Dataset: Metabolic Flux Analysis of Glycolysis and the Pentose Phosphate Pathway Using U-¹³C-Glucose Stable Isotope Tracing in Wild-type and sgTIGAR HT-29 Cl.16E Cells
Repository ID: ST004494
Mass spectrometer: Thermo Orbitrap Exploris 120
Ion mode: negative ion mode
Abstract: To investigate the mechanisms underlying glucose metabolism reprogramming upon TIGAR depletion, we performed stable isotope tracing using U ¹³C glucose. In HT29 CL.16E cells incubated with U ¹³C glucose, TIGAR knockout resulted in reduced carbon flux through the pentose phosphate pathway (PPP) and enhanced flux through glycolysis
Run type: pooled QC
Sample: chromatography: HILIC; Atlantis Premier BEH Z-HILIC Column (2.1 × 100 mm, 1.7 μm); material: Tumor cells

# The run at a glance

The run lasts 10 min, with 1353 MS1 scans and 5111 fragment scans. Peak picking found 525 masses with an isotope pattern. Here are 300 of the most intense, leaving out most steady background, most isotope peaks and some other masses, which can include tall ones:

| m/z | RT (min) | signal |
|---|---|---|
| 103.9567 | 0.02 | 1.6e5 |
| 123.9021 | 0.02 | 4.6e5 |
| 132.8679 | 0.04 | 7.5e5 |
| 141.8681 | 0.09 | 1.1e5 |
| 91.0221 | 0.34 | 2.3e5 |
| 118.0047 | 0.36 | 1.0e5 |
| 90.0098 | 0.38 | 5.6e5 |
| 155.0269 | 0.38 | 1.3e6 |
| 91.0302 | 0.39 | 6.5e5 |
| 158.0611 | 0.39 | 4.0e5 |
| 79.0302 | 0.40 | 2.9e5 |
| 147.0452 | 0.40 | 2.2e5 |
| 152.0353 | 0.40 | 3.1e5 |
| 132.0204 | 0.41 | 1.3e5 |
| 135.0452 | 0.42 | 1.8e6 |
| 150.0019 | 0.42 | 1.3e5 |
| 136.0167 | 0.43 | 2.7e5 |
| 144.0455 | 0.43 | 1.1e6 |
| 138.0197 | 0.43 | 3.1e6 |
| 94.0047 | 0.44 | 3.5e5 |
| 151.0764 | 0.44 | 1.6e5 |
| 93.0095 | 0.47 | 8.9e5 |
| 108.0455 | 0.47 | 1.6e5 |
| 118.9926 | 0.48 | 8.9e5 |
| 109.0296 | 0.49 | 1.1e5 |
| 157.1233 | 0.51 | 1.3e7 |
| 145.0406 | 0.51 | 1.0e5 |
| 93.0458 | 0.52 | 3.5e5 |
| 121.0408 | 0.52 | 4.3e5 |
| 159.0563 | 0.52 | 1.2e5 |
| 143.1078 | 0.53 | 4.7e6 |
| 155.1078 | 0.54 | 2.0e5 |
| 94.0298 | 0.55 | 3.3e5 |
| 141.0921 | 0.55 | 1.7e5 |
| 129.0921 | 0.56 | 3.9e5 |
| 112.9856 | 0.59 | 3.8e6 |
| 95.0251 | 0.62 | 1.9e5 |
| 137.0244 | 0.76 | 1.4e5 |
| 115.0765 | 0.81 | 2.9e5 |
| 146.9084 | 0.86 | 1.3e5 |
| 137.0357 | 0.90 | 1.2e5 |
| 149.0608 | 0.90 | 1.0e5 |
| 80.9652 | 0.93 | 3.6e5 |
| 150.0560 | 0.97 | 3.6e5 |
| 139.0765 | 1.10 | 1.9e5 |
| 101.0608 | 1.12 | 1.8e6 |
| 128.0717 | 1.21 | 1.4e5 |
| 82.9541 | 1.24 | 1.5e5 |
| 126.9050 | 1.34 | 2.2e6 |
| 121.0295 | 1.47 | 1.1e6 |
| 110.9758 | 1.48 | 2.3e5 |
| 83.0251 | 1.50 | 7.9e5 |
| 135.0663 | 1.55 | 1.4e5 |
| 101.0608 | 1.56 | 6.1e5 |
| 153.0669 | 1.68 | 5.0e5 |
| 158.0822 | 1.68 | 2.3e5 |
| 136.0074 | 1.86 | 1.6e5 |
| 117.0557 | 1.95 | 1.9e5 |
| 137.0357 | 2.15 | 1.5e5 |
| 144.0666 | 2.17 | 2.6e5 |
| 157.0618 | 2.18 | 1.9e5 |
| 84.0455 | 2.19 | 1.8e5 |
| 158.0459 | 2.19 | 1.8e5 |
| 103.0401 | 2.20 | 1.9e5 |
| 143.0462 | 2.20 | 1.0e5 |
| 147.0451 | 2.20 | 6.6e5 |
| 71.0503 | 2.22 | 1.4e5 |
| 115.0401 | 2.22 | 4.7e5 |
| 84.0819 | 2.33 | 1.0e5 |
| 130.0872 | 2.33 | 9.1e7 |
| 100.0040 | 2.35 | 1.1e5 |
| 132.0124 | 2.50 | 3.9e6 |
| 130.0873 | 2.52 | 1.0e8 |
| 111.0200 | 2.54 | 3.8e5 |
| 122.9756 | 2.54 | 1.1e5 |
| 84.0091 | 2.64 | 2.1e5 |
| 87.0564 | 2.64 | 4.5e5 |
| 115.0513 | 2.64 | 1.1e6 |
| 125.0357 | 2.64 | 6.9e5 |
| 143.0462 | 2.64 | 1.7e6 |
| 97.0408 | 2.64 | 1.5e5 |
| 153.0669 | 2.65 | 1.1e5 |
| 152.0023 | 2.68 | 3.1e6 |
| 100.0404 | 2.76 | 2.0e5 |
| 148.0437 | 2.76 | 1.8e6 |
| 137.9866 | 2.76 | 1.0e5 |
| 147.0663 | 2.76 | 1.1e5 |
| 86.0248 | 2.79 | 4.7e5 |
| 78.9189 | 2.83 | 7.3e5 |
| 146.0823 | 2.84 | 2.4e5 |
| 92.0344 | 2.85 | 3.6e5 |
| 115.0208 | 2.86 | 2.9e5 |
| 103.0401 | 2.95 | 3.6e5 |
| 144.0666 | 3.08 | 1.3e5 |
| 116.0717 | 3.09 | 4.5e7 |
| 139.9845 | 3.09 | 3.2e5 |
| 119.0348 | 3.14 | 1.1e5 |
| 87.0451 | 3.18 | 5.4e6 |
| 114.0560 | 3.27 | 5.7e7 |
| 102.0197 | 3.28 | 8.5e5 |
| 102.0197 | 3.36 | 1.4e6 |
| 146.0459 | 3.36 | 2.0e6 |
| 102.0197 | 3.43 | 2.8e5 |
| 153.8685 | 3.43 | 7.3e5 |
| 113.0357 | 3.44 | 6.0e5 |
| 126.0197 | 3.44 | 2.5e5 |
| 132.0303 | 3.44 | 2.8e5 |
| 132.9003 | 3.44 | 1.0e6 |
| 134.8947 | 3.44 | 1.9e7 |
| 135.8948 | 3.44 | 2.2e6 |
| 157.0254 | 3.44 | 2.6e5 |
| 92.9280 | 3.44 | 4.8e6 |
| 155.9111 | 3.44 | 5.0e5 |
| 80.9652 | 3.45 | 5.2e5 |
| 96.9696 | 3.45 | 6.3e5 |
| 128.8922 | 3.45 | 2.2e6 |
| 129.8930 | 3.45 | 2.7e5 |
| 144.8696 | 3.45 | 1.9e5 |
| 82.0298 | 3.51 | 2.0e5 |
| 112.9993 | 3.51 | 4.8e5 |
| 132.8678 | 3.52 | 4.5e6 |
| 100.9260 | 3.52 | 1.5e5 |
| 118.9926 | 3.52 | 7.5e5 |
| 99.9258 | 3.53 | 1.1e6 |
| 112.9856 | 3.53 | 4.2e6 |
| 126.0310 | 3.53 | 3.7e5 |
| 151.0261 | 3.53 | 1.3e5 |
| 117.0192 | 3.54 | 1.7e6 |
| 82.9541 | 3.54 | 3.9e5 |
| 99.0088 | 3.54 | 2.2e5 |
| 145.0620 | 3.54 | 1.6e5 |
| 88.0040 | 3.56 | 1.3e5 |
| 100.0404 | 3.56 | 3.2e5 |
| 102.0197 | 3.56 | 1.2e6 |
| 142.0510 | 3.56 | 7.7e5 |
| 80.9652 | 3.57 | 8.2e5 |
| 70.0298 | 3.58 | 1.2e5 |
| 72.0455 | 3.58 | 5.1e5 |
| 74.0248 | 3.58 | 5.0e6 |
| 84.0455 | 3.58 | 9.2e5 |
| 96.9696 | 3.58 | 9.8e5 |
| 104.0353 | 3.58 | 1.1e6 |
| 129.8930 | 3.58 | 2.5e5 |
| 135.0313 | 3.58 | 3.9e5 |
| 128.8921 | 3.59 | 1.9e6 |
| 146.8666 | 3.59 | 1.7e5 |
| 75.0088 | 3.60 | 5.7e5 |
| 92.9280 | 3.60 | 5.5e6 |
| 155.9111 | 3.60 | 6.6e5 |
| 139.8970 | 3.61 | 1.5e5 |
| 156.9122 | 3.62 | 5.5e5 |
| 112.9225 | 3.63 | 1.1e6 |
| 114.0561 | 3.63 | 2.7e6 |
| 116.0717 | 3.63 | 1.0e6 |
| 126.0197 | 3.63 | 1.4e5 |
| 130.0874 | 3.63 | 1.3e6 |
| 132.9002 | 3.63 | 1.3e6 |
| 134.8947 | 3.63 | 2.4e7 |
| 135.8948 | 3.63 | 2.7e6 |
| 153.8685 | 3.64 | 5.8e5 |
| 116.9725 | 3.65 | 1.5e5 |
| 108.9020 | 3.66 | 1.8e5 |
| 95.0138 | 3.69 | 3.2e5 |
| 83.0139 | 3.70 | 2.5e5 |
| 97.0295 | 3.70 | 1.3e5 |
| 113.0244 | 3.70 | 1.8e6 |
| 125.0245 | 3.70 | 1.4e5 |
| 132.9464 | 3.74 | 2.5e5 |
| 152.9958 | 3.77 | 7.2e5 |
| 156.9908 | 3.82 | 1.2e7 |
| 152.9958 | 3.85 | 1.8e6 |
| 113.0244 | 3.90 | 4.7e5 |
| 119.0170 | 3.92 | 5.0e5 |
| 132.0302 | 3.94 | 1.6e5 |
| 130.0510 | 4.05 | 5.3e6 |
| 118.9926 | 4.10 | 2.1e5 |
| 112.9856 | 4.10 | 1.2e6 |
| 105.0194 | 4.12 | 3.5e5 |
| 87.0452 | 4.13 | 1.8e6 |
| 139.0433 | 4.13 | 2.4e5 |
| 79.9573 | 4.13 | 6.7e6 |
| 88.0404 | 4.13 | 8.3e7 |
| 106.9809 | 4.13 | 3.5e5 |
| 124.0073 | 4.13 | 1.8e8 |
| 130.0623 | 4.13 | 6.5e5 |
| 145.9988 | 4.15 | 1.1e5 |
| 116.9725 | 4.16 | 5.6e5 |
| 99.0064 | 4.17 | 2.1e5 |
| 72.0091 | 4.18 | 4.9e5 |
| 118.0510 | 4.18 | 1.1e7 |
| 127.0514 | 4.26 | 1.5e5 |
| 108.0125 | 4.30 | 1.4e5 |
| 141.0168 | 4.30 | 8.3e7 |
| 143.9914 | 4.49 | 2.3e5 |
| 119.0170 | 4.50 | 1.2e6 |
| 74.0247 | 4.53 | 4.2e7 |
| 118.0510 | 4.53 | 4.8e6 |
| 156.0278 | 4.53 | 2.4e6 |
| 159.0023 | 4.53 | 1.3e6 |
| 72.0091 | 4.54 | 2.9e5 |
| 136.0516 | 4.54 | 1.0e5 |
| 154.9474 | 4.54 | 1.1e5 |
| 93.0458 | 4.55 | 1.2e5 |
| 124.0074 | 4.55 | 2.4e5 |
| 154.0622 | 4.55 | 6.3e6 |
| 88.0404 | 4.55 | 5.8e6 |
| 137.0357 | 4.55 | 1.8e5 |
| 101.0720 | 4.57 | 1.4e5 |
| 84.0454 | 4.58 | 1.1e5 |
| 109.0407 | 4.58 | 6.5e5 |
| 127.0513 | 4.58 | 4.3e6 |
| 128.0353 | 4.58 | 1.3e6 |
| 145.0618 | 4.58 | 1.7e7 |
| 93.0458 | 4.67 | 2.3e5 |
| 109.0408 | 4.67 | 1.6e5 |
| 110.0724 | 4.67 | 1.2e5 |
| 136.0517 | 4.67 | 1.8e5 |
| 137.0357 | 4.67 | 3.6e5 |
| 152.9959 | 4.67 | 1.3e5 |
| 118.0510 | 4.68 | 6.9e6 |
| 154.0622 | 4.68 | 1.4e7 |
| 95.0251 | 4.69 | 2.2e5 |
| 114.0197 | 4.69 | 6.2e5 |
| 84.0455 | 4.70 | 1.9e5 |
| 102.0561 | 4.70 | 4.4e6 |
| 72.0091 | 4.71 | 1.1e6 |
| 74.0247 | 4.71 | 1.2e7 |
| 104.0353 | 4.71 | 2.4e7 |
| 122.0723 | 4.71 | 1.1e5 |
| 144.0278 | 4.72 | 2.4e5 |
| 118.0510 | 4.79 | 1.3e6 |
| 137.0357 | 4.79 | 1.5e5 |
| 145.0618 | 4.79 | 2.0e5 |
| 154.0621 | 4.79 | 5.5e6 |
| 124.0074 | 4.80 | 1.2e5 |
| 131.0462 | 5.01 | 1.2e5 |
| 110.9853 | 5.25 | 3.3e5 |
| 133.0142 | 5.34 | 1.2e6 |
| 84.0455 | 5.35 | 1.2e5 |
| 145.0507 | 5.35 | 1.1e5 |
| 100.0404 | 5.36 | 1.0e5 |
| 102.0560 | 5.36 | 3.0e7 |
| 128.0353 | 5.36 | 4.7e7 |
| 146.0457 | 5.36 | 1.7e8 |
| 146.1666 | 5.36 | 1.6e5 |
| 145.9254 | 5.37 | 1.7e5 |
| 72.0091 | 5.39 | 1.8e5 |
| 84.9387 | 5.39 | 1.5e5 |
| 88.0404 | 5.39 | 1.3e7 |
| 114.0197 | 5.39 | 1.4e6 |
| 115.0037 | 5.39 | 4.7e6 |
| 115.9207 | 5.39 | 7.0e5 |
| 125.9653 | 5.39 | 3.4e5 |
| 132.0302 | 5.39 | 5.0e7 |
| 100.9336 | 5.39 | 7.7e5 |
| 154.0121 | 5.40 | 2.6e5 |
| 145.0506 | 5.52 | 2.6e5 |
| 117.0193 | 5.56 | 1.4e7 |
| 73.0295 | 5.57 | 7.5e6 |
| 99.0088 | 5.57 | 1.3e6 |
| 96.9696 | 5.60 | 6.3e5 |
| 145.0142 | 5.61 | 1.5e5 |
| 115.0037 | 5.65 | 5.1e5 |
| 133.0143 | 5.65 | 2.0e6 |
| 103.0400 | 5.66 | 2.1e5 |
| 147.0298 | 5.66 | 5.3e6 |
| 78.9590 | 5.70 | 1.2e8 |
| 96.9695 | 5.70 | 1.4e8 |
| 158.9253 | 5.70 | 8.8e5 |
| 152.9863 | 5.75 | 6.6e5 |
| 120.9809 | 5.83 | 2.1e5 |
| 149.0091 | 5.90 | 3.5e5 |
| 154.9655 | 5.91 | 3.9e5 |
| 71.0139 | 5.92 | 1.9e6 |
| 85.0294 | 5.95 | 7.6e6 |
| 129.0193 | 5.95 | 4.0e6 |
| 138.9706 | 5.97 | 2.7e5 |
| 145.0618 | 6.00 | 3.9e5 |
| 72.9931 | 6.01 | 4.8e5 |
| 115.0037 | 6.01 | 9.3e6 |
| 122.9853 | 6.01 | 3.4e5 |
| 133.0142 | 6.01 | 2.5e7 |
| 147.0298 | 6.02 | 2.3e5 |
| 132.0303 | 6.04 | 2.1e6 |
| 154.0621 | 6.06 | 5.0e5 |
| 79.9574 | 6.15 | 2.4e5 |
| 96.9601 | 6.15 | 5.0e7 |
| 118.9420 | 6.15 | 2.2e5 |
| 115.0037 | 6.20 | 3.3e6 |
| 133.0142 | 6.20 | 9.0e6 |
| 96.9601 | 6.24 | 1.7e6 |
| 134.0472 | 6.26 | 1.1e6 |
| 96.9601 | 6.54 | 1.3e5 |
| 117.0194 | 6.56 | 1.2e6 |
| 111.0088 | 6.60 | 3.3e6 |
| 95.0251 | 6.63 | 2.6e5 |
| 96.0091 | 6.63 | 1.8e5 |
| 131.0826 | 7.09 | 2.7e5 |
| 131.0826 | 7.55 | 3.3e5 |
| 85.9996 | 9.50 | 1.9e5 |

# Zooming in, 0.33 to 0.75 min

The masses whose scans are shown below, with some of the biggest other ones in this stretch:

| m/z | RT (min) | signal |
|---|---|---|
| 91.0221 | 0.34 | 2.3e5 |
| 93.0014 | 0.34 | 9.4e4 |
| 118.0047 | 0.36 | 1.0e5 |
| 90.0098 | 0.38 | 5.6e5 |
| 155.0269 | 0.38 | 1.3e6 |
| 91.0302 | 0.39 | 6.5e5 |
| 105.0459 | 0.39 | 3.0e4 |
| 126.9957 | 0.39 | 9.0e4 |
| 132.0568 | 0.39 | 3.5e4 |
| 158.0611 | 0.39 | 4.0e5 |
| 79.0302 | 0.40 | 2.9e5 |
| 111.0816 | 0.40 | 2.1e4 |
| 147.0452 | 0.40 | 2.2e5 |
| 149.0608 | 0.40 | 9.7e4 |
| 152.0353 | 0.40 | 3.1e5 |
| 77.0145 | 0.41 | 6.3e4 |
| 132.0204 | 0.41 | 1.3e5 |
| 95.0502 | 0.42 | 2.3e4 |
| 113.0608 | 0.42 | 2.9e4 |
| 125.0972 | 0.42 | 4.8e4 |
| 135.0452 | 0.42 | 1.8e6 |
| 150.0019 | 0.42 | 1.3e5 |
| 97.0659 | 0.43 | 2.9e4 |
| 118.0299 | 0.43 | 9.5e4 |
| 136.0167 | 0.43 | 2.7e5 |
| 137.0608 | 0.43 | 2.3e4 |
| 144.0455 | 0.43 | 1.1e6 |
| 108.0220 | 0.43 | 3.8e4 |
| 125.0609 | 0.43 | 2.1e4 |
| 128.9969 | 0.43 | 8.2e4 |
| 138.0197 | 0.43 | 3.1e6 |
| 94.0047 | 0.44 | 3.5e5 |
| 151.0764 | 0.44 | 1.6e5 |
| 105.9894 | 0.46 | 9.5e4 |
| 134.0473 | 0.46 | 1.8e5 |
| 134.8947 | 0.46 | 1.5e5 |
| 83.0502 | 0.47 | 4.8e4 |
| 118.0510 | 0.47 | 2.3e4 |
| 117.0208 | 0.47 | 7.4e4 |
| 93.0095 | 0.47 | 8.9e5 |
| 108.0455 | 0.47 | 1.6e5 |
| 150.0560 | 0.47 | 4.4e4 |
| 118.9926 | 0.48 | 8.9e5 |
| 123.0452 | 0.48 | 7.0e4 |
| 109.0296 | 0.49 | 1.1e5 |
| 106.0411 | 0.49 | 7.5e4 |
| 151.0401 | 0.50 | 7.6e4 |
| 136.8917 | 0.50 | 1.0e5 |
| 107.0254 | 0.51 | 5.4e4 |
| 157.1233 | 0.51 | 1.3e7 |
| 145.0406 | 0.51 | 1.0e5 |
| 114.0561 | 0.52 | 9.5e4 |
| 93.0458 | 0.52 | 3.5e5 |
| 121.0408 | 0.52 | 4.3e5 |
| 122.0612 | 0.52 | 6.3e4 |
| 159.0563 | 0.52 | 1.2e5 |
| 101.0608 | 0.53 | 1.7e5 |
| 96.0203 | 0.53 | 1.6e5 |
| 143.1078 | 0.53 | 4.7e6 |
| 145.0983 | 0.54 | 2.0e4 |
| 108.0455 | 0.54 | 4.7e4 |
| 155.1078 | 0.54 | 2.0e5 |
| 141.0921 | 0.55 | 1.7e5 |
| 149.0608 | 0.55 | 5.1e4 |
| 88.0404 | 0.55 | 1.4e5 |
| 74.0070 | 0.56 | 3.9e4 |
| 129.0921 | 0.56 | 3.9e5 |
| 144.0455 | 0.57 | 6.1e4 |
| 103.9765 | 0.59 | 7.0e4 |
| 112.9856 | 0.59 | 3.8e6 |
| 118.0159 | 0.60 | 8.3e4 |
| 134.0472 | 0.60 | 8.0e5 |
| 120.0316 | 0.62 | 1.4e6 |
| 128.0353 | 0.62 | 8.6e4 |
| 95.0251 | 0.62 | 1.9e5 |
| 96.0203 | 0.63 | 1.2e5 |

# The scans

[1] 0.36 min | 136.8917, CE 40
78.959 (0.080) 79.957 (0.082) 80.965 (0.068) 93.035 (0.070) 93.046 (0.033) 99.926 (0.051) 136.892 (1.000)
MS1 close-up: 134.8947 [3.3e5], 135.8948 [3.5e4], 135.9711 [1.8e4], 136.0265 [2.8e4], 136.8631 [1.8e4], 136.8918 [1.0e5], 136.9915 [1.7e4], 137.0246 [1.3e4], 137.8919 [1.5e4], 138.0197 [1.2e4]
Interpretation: Reads as inorganic or metal-containing ion. Confidence 0.80.

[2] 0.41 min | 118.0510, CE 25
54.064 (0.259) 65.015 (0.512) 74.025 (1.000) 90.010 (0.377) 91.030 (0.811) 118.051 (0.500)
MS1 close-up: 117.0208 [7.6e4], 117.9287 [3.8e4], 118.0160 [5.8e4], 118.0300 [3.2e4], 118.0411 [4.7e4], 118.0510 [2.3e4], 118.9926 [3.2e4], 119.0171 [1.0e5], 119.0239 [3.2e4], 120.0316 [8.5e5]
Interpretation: C4H8NO3-; most likely C4H9NO3 as [M-H]-. No structure assigned. The spectrum may be mixed.

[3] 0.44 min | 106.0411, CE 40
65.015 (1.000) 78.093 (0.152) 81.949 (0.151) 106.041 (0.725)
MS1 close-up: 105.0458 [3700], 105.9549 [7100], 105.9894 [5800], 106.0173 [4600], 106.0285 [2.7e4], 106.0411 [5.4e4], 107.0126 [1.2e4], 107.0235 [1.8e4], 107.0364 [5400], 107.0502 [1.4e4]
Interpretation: C5H4N3-; most likely C5H5N3 as [M-H]-. No structure assigned. Confidence 0.95.
Peak assignments: 65.015 C3HN2-; 106.041 precursor

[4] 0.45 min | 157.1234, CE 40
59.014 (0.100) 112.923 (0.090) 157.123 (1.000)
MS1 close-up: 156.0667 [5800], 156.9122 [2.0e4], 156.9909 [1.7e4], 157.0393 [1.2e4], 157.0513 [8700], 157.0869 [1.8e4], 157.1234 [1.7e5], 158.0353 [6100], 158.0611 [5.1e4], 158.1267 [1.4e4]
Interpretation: C9H17O2-; most likely C9H18O2 as [M-H]-. No structure assigned. Confidence 0.98.
Ranked candidates for C9H18O2 [M-H]-: 3-ethyl-3,4-dimethylpentanoic acid, CCC(C)(CC(=O)O)C(C)C 0.04; 3,5,5-trimethyl-hexanoic acid, CC(CC(=O)O)CC(C)(C)C 0.04; Heptyl acetate, CCCCCCCOC(C)=O 0.04; other 0.88
Peak assignments: 59.014 C2H3O2-; 157.123 precursor

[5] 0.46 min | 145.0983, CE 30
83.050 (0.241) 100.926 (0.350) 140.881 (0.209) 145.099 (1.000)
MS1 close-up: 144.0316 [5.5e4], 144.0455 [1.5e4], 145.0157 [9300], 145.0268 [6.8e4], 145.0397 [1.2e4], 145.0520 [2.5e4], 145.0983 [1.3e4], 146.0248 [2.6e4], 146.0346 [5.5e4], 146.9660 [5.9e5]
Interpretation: Ion formula probably C6H13N2O2-. The spectrum may be mixed.

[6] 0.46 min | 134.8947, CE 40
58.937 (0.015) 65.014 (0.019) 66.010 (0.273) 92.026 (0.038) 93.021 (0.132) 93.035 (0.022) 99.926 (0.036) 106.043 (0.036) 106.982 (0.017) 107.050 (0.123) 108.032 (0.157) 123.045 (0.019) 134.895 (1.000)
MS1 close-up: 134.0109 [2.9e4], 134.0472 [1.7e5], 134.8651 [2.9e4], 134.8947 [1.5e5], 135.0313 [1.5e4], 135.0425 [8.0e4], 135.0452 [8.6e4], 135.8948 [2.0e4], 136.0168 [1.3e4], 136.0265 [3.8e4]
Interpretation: Formula: undetermined. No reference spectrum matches. The spectrum may be mixed.

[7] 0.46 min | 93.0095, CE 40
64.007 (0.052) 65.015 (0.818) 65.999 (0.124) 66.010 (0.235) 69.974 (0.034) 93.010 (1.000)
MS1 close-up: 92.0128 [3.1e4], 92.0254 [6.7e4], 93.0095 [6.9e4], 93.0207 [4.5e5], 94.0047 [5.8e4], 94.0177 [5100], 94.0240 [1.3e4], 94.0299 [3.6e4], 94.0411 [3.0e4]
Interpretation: C4HN2O-; most likely C4H2N2O as [M-H]-. No structure assigned. Confidence 0.97.
Ranked candidates for C4H2N2O [M-H]-: 2-(hydroxymethylidene)propanedinitrile, N#CC(C#N)=CO 0.23; other 0.77
Peak assignments: 65.015 C3HN2-; 65.999 C3NO-; 93.010 precursor

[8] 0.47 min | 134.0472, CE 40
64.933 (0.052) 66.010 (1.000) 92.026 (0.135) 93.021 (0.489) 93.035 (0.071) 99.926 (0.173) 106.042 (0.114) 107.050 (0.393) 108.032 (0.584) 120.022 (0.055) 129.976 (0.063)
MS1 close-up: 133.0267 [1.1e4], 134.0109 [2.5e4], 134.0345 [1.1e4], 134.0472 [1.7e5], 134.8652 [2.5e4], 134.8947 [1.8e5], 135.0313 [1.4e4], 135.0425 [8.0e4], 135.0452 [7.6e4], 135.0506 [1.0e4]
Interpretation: Composition C5H4N5-; not identified further. Confidence 1.00.
Peak assignments: 92.026 C4H2N3-

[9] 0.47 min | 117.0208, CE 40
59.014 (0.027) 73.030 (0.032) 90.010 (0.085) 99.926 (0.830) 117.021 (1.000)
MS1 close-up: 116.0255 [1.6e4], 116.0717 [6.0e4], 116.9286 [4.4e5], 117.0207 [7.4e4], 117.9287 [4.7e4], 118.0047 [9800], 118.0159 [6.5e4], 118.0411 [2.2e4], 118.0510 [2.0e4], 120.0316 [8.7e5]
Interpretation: Reads as inorganic or metal-containing ion. Confidence 0.80. The spectrum may be mixed.

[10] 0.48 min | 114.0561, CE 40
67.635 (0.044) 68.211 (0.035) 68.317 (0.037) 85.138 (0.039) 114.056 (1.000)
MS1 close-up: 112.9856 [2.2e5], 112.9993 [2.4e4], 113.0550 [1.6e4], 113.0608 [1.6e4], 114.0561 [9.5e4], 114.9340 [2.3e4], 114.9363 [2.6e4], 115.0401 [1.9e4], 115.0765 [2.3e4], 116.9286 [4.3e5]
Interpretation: Ion formula probably C5H8NO2-. This scan alone may not settle the call.

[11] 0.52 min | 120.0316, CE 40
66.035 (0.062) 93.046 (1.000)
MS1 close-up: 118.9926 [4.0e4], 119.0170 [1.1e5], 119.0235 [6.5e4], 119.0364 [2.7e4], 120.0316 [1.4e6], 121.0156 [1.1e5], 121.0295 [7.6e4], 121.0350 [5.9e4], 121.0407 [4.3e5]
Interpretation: Composition C4H2N5-; not identified further. This scan alone may not settle the call. Some main peaks are unassigned, so the spectrum may be mixed.

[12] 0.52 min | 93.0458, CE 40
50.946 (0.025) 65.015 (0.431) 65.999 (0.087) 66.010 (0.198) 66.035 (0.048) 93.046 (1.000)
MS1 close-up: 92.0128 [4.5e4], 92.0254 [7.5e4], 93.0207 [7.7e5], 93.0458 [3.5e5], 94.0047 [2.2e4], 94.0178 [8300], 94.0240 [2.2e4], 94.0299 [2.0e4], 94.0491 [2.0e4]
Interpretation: C5H5N2-; most likely C5H6N2 as [M-H]-. No structure assigned. Confidence 0.72. The spectrum may be mixed.
Ranked candidates for C5H6N2 [M-H]-: 4-aminopyridine, N=c1cc[nH]cc1 0.20; 2-ethylpropanedinitrile, CCC(C#N)C#N 0.18; Glutaronitrile, N#CCCCC#N 0.07; other 0.55
Peak assignments: 65.015 C3HN2-; 66.035 C4H4N-; 93.046 precursor

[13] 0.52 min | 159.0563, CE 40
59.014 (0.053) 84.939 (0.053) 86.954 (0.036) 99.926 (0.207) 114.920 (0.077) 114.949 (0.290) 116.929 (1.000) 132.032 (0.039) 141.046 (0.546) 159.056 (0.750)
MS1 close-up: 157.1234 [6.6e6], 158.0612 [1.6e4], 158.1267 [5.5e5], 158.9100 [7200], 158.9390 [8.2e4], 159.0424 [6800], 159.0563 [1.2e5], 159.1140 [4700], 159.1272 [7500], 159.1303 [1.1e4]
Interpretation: Losses from the precursor: H2O to 141.046. Small ions: 141.046 C9H5N2-. Formula: undetermined. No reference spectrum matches. The spectrum may be mixed.

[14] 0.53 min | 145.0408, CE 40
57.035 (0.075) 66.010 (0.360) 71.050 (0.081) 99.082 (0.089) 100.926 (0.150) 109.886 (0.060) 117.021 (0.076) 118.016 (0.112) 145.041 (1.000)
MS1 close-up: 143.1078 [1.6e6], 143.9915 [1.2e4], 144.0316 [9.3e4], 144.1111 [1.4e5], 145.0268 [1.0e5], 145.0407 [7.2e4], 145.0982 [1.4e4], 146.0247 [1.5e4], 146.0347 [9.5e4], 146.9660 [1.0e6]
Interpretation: Small ions: 57.035 C3H5O-. Formula: undetermined. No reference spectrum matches. The spectrum may be mixed.

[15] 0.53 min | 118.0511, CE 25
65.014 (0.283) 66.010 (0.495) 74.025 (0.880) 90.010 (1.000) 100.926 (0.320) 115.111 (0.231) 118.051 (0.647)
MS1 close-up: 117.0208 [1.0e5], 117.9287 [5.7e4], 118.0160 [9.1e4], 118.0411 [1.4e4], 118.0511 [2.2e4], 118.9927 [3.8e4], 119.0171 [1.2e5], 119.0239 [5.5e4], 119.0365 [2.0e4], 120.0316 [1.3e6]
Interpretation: Composition C4H8NO3-; not identified further. The spectrum may be mixed.

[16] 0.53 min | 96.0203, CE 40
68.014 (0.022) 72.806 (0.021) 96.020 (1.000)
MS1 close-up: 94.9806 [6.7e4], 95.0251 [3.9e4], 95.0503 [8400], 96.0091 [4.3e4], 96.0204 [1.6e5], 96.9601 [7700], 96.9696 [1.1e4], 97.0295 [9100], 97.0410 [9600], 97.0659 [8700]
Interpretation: Composition C3H2N3O-; not identified further. This scan alone may not settle the call.

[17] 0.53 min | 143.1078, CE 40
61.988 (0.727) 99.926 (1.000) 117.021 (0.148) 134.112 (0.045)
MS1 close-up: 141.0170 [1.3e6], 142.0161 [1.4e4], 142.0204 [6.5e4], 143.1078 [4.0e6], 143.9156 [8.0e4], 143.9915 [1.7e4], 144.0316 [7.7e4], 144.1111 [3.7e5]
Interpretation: Ion formula probably C8H15O2-. Some main peaks are unassigned, so the spectrum may be mixed.

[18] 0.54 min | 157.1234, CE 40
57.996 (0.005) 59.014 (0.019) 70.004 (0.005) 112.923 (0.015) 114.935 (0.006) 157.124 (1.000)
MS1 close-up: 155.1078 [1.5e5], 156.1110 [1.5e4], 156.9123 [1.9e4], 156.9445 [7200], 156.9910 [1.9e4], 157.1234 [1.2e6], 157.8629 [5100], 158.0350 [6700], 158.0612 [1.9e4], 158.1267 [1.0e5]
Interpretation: Composition C9H17O2-; not identified further. This scan alone may not settle the call.

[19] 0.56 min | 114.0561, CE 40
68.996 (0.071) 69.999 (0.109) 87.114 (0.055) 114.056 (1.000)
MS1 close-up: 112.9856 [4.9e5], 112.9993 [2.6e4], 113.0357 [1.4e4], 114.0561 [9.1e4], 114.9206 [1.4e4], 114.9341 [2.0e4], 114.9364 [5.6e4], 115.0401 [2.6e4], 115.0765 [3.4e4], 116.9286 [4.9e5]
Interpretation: Ion formula probably C5H8NO2-.

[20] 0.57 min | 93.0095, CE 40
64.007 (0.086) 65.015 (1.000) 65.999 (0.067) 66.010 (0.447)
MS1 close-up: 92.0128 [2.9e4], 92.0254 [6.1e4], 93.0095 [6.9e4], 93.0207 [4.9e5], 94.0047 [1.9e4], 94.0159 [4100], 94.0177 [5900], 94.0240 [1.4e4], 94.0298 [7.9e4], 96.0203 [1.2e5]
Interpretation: C4HN2O-; most likely C4H2N2O as [M-H]-. No structure assigned. Confidence 0.97.
Ranked candidates for C4H2N2O [M-H]-: 2-(hydroxymethylidene)propanedinitrile, N#CC(C#N)=CO 0.23; other 0.77
Peak assignments: 65.015 C3HN2-; 65.999 C3NO-

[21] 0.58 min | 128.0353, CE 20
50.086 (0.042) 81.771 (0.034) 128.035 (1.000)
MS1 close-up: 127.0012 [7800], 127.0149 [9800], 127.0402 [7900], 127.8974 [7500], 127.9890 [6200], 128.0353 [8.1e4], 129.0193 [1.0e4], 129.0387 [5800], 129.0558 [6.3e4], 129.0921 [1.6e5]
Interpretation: Ion formula probably C5H6NO3-. This scan alone may not settle the call.

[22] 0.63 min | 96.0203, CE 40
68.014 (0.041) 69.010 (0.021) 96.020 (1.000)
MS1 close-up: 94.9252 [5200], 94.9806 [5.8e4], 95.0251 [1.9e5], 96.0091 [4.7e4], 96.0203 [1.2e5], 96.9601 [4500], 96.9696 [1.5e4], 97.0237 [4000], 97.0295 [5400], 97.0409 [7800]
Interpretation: C3H2N3O-; most likely C3H3N3O as [M-H]-. No structure assigned.

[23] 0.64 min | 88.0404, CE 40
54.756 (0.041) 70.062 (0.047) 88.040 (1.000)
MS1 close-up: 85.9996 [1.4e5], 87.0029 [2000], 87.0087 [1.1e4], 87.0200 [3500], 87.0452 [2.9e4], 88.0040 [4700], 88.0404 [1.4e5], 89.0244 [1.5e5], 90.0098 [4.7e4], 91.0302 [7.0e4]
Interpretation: Ion formula probably C3H6NO2-. This scan alone may not settle the call.

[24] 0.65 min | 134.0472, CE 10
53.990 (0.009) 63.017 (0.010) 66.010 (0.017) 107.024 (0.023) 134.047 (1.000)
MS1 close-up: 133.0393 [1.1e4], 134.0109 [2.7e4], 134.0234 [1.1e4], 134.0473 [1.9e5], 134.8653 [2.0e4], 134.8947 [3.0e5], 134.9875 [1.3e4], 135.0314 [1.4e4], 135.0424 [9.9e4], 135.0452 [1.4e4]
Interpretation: Composition C5H4N5-; not identified further. Confidence 1.00.

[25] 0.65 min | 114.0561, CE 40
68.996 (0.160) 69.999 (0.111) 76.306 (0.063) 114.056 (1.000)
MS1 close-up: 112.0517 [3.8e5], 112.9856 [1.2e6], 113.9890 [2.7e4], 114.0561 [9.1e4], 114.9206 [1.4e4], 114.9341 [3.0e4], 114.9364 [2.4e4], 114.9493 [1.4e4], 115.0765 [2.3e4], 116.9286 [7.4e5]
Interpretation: Ion formula probably C5H8NO2-.

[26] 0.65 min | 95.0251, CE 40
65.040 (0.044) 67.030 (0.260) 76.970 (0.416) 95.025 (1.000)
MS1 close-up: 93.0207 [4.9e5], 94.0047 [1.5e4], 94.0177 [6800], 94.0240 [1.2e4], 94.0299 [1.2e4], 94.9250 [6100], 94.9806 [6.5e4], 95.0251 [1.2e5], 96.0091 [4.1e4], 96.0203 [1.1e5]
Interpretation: C4H3N2O-; most likely C4H4N2O as [M-H]-. No structure assigned.

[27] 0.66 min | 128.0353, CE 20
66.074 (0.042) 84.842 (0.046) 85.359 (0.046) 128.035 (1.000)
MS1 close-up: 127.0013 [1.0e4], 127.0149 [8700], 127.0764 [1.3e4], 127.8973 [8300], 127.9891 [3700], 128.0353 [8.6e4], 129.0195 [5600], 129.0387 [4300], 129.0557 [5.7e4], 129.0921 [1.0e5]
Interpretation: Ion formula probably C5H6NO3-. This scan alone may not settle the call.

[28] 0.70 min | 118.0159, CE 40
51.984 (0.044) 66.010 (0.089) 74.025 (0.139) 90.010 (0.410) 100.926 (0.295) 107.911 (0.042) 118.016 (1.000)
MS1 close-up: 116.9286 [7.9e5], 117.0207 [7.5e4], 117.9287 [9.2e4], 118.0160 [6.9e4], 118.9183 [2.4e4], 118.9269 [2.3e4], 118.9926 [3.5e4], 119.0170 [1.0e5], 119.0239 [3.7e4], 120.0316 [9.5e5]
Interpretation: Losses from the precursor: CO2 to 74.025. Small ions: 74.025 C2H4NO2-. Commonly read as 74.025 (glycinate), though other structures fit. Formula: undetermined. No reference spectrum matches. The spectrum may be mixed.

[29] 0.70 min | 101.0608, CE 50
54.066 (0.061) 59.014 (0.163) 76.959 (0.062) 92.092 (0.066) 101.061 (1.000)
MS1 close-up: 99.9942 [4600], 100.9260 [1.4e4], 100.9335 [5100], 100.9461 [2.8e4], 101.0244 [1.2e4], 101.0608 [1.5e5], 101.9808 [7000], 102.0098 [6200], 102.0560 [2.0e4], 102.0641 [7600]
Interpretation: C5H9O2-; most likely C5H10O2 as [M-H]-. No structure assigned.

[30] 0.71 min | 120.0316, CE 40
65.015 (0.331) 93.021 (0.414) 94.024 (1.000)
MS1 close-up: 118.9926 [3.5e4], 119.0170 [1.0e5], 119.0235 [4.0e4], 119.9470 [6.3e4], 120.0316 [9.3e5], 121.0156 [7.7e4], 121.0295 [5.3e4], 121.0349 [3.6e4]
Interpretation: C4H2N5-; most likely C4H3N5 as [M-H]-. No structure assigned.

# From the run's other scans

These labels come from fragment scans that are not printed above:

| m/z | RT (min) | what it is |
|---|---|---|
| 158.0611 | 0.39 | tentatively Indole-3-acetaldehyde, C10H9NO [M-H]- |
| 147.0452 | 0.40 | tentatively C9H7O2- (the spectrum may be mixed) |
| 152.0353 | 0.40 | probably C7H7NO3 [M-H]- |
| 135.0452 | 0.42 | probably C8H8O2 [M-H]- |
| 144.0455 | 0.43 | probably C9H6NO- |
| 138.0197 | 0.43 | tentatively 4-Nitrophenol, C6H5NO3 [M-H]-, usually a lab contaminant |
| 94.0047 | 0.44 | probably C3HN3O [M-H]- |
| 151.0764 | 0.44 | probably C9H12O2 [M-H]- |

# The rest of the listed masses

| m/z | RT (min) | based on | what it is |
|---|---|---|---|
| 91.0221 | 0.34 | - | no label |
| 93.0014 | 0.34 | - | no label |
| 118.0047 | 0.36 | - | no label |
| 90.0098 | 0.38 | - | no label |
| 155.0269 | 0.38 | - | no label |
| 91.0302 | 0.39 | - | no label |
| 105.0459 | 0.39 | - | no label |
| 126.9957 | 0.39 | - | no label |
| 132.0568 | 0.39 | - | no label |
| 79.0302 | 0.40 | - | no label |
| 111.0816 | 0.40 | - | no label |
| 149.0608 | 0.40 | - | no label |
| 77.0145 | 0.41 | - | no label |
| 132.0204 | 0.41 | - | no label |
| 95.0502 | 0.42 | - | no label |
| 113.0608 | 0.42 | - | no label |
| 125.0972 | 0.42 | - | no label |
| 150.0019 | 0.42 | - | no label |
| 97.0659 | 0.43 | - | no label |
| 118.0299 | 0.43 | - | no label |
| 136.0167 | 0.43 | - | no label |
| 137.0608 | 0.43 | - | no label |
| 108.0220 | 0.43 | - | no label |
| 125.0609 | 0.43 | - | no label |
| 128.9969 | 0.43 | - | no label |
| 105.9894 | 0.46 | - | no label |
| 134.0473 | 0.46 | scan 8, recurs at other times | C5H4N5- (perhaps background, or a peak's tail) |
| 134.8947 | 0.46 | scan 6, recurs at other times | no label (perhaps background, or a peak's tail) |
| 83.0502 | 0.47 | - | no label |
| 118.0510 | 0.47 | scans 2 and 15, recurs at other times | probably C4H9NO3 [M-H]- (the spectrum may be mixed) (perhaps background, or a peak's tail) |
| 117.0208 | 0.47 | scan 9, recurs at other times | probably an inorganic or metal-containing ion (perhaps background, or a peak's tail) |
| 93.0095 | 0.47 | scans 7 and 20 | probably C4H2N2O [M-H]- |
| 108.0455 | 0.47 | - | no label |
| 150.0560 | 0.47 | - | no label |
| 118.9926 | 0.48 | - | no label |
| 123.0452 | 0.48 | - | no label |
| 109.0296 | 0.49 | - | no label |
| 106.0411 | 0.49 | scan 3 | probably C5H5N3 [M-H]- |
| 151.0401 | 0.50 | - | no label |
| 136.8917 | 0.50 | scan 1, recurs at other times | probably an inorganic or metal-containing ion (perhaps background, or a peak's tail) |
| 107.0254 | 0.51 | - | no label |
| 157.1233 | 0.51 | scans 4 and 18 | probably C9H18O2 [M-H]- |
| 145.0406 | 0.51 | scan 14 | no label |
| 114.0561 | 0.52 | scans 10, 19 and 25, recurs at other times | tentatively C5H8NO2- (perhaps background, or a peak's tail) |
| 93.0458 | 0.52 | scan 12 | probably C5H6N2 [M-H]- (the spectrum may be mixed) |
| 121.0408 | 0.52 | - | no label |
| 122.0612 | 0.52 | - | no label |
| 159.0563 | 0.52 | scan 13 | no label |
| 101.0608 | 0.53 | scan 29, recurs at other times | probably C5H10O2 [M-H]- (perhaps background, or a peak's tail) |
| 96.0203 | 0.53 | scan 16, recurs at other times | probably C3H2N3O- (perhaps background, or a peak's tail) |
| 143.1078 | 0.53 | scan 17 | tentatively C8H15O2- (the spectrum may be mixed) |
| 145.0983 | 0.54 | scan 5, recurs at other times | tentatively C6H13N2O2- (the spectrum may be mixed) (perhaps background, or a peak's tail) |
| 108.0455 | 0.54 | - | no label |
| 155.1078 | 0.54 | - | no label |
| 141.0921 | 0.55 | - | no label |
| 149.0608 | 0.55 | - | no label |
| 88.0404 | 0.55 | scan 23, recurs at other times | tentatively C3H6NO2- (perhaps background, or a peak's tail) |
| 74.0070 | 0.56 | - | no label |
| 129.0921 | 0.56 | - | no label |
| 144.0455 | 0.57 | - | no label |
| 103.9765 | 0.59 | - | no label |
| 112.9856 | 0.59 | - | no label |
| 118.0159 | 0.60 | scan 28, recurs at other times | no label (perhaps background, or a peak's tail) |
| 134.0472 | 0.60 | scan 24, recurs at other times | C5H4N5- (perhaps background, or a peak's tail) |
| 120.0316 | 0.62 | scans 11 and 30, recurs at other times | probably C4H3N5 [M-H]- (perhaps background, or a peak's tail) |
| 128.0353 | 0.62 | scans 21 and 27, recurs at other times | tentatively C5H6NO3- (perhaps background, or a peak's tail) |
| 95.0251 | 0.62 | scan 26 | probably C4H4N2O [M-H]- |
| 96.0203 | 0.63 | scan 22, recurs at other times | probably C3H3N3O [M-H]- (perhaps background, or a peak's tail) |